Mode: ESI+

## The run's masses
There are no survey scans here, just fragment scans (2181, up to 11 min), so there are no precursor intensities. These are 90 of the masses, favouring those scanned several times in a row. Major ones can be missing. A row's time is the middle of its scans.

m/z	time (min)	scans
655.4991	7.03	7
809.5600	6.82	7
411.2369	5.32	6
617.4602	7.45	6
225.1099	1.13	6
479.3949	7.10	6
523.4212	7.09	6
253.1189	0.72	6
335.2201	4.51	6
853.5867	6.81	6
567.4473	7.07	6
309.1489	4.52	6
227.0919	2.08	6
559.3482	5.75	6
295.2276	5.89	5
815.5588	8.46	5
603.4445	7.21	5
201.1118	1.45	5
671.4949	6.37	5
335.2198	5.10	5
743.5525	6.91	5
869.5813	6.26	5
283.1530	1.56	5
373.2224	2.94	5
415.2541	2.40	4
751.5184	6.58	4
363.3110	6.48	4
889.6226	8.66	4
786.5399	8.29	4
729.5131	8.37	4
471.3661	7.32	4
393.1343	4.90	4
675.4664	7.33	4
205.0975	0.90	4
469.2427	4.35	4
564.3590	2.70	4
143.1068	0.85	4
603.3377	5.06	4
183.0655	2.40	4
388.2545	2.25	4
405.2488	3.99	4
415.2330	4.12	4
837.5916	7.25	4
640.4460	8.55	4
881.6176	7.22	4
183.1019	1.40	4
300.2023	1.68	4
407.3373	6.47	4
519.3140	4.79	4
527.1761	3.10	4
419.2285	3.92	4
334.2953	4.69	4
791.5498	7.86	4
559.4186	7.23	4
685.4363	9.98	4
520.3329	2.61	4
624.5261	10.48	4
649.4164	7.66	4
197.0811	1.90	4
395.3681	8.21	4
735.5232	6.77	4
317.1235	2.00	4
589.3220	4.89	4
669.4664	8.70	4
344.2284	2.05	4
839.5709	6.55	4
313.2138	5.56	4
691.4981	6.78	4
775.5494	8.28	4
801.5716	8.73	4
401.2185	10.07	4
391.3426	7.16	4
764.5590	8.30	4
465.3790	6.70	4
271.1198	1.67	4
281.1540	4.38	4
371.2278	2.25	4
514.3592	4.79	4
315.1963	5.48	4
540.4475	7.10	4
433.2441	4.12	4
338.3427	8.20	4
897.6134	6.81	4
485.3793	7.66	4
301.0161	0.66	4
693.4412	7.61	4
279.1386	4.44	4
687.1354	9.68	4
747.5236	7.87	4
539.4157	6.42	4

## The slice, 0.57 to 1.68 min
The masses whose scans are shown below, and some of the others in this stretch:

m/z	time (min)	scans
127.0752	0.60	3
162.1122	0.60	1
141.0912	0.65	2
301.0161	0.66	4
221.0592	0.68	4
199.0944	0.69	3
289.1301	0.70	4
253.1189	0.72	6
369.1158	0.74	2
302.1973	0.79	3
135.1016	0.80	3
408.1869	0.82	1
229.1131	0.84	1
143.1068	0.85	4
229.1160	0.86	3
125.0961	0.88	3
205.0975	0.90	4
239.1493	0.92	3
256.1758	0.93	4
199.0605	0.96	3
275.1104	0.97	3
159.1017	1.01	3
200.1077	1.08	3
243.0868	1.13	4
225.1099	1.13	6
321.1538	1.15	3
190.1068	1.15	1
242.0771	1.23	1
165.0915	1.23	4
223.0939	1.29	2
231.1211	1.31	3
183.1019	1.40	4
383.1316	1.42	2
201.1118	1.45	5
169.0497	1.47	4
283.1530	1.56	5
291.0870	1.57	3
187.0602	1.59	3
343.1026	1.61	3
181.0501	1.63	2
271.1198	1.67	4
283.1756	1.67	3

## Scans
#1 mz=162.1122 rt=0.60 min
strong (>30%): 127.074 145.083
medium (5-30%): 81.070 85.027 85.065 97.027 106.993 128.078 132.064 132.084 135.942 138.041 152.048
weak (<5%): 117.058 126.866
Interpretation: Ion formula probably C7H16NO3+. Another ion of the same compound would help confirm this. (p = 0.53).
Peak assignments: 81.070: C6H9+; 85.027: C4H5O2+; 85.065: C5H9O+ (loss of C2H7NO2); 127.074: C7H11O2+ (loss of H2O + NH3)

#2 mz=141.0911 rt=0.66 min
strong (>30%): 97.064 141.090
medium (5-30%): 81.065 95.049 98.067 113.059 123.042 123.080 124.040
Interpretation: The ion is C8H13O2+. (p = 1.00).
Peak assignments: 95.049: C6H7O+ (loss of C2H6O); 97.064: C6H9O+ (loss of C2H4O); 113.059: C6H9O2+ (loss of C2H4); 123.080: C8H11O+ (loss of H2O); 141.090: C8H13O2+ (precursor)

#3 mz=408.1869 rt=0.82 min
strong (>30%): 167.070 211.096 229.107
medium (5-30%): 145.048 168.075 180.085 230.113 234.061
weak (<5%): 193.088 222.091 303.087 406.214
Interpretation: C17H30NO10+; most likely C17H26O10 as [M+NH4]+. No structure assigned. (p = 0.93).
Ranked candidates for C17H26O10 [M+NH4]+: COc1cc(CC(O)CO)cc(OC)c1OC1OC(CO)C(O)C(O)C1O (0.52); Todatriol glucoside, COc1cc(CC(O)COC2OC(CO)C(O)C(O)C2O)cc(O)c1OC (0.10); COc1cc(CC(O)COC2OC(CO)C(O)C(O)C2O)cc(OC)c1O (0.06); other (0.32)
Peak assignments: 167.070: C9H11O3+; 211.096: C11H15O4+; 222.091: C15H12NO+; 229.107: C11H17O5+; 234.061: C8H12NO7+

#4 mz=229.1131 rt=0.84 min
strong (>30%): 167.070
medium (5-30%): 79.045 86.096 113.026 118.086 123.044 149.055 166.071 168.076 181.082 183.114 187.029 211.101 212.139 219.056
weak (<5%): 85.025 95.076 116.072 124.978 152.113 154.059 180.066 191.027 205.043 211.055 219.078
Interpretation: Losses from the precursor: H2O to 211.101. Low-mass fragments fit 86.096 C5H12N+.

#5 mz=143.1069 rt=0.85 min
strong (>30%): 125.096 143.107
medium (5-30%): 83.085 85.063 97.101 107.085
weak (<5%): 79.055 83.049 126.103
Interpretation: C8H15O2+; most likely C8H14O2 as [M+H]+. No structure assigned. (p = 0.78).
Peak assignments: 83.049: C5H7O+ (loss of C3H8O); 83.085: C6H11+ (loss of C2H4O2); 97.101: C7H13+ (loss of CH2O2); 107.085: C8H11+ (loss of 2 H2O); 125.096: C8H13O+ (loss of H2O); 143.107: C8H15O2+ (precursor)

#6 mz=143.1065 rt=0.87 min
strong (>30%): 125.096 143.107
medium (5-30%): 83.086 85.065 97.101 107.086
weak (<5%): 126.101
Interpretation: C8H15O2+; most likely C8H14O2 as [M+H]+. No structure assigned. (p = 0.78).
Peak assignments: 83.086: C6H11+ (loss of C2H4O2); 85.065: C5H9O+ (loss of C3H6O); 97.101: C7H13+ (loss of CH2O2); 107.086: C8H11+ (loss of 2 H2O); 125.096: C8H13O+ (loss of H2O); 143.107: C8H15O2+ (precursor)

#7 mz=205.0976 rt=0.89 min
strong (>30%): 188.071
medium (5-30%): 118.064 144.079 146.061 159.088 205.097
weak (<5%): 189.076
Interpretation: Level 2: Tryptophan | C11H12N2O2 | [M+H]+ | NC(Cc1c[nH]c2ccccc12)C(=O)O The spectrum does not separate it from O=C(O)CNCc1c[nH]c2ccccc12.
Peak assignments: 118.064: C8H8N+ (loss of C3H5NO2); 146.061: C9H8NO+ (loss of C2H5NO); 188.071: C11H10NO2+ (loss of NH3); 205.097: C11H13N2O2+ (precursor)

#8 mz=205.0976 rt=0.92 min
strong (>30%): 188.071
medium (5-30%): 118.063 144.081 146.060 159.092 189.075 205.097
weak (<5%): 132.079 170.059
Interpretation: [M+H]+ of Tryptophan (C11H12N2O2); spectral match. NC(Cc1c[nH]c2ccccc12)C(=O)O Alternative with the same formula: O=C(O)CNCc1c[nH]c2ccccc12. (Indoles and derivatives).
Peak assignments: 144.081: C10H10N+ (loss of CH3NO2); 146.060: C9H8NO+ (loss of C2H5NO); 159.092: C10H11N2+ (loss of CH2O2); 188.071: C11H10NO2+ (loss of NH3); 205.097: C11H13N2O2+ (precursor)

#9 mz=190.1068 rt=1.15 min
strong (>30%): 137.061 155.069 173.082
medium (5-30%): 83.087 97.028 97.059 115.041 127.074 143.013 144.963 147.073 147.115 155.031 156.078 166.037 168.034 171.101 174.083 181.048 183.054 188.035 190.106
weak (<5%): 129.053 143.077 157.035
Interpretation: The ion is C8H16NO4+. A better scan would help confirm this.

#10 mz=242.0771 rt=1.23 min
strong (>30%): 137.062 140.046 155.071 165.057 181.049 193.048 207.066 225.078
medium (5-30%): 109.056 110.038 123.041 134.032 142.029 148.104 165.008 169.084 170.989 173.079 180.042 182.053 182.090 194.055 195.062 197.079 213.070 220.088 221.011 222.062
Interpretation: Unassigned.

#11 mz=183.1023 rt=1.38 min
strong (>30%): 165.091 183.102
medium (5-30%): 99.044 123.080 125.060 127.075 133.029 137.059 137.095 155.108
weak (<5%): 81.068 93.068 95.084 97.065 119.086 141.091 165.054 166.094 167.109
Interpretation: C10H15O3+; most likely C10H14O3 as [M+H]+. No structure assigned. (p = 0.95).
Peak assignments: 97.065: C6H9O+ (loss of C4H6O2); 99.044: C5H7O2+ (loss of C5H8O); 119.086: C9H11+ (loss of CH2O2 + H2O); 123.080: C8H11O+ (loss of C2H4O2); 125.060: C7H9O2+ (loss of C3H6O); 127.075: C7H11O2+ (loss of C3H4O); 137.059: C8H9O2+ (loss of C2H6O); 141.091: C8H13O2+ (loss of C2H2O); 165.091: C10H13O2+ (loss of H2O); 183.102: C10H15O3+ (precursor)

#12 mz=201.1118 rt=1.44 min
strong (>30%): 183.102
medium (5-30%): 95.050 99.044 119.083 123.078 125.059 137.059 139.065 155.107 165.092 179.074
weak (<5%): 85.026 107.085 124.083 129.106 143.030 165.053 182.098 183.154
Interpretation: The ion is C10H17O4+. (p = 0.98).
Peak assignments: 99.044: C5H7O2+; 107.085: C8H11+ (loss of C2H6O4); 125.059: C7H9O2+ (loss of C3H8O2); 137.059: C8H9O2+; 155.107: C9H15O2+ (loss of CH2O2); 165.092: C10H13O2+ (loss of 2 H2O); 183.102: C10H15O3+ (loss of H2O)

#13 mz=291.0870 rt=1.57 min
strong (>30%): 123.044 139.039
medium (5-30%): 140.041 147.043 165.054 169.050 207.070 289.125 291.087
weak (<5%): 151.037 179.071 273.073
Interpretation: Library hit: epicatechin; C15H14O6; [M+H]+; c1(O)cc(O)c2c(c1)OC(c1ccc(O)c(O)c1)C(O)C2. The isomer 3`,4,4`,5,7-Pentahydroxyflavan (Oc1cc(O)c2c(c1)OC(c1ccc(O)c(O)c1)CC2O) fits about as well.
Peak assignments: 123.044: C7H7O2+; 139.039: C7H7O3+; 147.043: C9H7O2+; 165.054: C9H9O3+; 169.050: C8H9O4+; 291.087: C15H15O6+ (precursor)

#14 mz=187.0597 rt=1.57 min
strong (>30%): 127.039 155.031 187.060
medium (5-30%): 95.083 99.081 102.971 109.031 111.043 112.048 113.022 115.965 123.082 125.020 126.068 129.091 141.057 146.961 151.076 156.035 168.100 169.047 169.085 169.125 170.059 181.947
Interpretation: The ion is C8H11O5+. A better scan would help confirm this.

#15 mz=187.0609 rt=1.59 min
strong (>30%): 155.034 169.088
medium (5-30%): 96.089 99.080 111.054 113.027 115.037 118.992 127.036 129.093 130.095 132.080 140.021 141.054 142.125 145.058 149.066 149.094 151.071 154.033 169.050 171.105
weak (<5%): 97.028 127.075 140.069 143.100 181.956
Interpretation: C8H11O5+; most likely C8H10O5 as [M+H]+. No structure assigned. A better scan would help confirm this. (p = 0.78).
Ranked candidates for C8H10O5 [M+H]+: COC1OCC(O)C2OC(=O)C=C12 (0.05); COC(=O)CC1=COCC(O)C1=O (in silico) (0.03); methyl 5-hydroxy-4,5-dimethyl-2-oxofuran-3-carboxylate, COC(=O)C1=C(C)C(C)(O)OC1=O (0.03); other (0.89)
Peak assignments: 97.028: C5H5O2+ (loss of C3H6O3); 99.080: C6H11O+ (loss of C2O4); 141.054: C7H9O3+ (loss of CH2O2); 155.034: C7H7O4+ (loss of CH4O); 169.050: C8H9O4+ (loss of H2O)

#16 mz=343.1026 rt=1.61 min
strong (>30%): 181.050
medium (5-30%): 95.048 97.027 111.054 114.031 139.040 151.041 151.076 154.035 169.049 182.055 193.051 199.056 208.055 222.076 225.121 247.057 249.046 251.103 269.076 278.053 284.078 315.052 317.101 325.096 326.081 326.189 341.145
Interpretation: Ion formula probably C15H19O9+. (p = 0.83).
Peak assignments: 95.048: C6H7O+; 139.040: C7H7O3+; 151.076: C9H11O2+; 169.049: C8H9O4+; 181.050: C9H9O4+

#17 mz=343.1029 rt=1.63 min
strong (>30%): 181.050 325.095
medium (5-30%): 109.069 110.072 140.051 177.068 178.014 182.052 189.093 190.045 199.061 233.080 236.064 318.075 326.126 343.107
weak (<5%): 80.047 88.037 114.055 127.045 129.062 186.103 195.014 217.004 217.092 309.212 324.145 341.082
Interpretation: Ion formula probably C15H19O9+. (p = 0.83).
Peak assignments: 181.050: C9H9O4+; 195.014: C5H7O8+; 233.080: C13H13O4+

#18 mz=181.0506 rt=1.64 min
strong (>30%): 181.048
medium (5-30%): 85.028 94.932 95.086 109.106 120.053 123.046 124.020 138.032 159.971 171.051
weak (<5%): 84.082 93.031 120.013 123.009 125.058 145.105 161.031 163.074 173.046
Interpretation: Low-mass fragments fit 85.028 C4H5O2+.

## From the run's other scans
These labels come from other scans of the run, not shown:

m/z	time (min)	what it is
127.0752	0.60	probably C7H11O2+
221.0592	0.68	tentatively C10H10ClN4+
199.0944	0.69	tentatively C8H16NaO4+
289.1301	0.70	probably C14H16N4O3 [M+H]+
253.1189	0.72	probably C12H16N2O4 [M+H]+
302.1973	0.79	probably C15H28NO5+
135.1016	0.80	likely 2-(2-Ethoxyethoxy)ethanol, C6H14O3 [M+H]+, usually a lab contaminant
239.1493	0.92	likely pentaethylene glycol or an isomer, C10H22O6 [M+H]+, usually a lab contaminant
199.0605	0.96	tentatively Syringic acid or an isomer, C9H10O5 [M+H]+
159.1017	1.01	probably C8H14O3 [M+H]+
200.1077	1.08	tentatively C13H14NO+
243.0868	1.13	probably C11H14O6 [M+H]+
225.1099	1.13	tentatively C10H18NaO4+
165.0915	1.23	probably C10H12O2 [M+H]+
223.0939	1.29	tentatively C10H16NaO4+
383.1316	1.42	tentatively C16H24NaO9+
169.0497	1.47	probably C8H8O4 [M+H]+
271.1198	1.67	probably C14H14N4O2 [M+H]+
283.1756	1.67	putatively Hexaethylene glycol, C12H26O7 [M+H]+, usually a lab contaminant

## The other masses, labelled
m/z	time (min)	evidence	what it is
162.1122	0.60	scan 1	tentatively C7H16NO3+
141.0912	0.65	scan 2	C8H13O2+
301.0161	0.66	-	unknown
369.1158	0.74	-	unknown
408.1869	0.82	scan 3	probably C17H26O10 [M+NH4]+
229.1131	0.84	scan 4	unknown
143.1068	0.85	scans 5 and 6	probably C8H14O2 [M+H]+
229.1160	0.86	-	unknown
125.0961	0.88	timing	probably [M+H-H2O]+ of the molecule that gives 143.1068 (C8H14O2)
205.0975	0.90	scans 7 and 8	putatively Tryptophan or an isomer, C11H12N2O2 [M+H]+
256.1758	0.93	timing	probably [M+NH4]+ of the molecule that gives 239.1493 (likely pentaethylene glycol or an isomer), usually a lab contaminant
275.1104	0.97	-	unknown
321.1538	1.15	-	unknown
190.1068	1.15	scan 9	probably C8H16NO4+
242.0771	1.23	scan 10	unknown
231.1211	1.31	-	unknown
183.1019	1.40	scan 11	probably C10H14O3 [M+H]+
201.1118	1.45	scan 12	C10H17O4+
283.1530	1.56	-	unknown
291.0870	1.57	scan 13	putatively epicatechin or an isomer, C15H14O6 [M+H]+
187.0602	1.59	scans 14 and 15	probably C8H10O5 [M+H]+
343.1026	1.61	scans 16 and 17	tentatively C15H19O9+
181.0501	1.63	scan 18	unknown

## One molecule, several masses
- At 0.85 min, 2 masses probably come from one molecule, C8H14O2: 143.1068 [M+H]+ and 125.0961 [M+H-H2O]+.
- At 0.92 min, 2 masses probably come from one molecule, likely pentaethylene glycol or an isomer (C10H22O6), usually a lab contaminant: 239.1493 [M+H]+ and 256.1758 [M+NH4]+.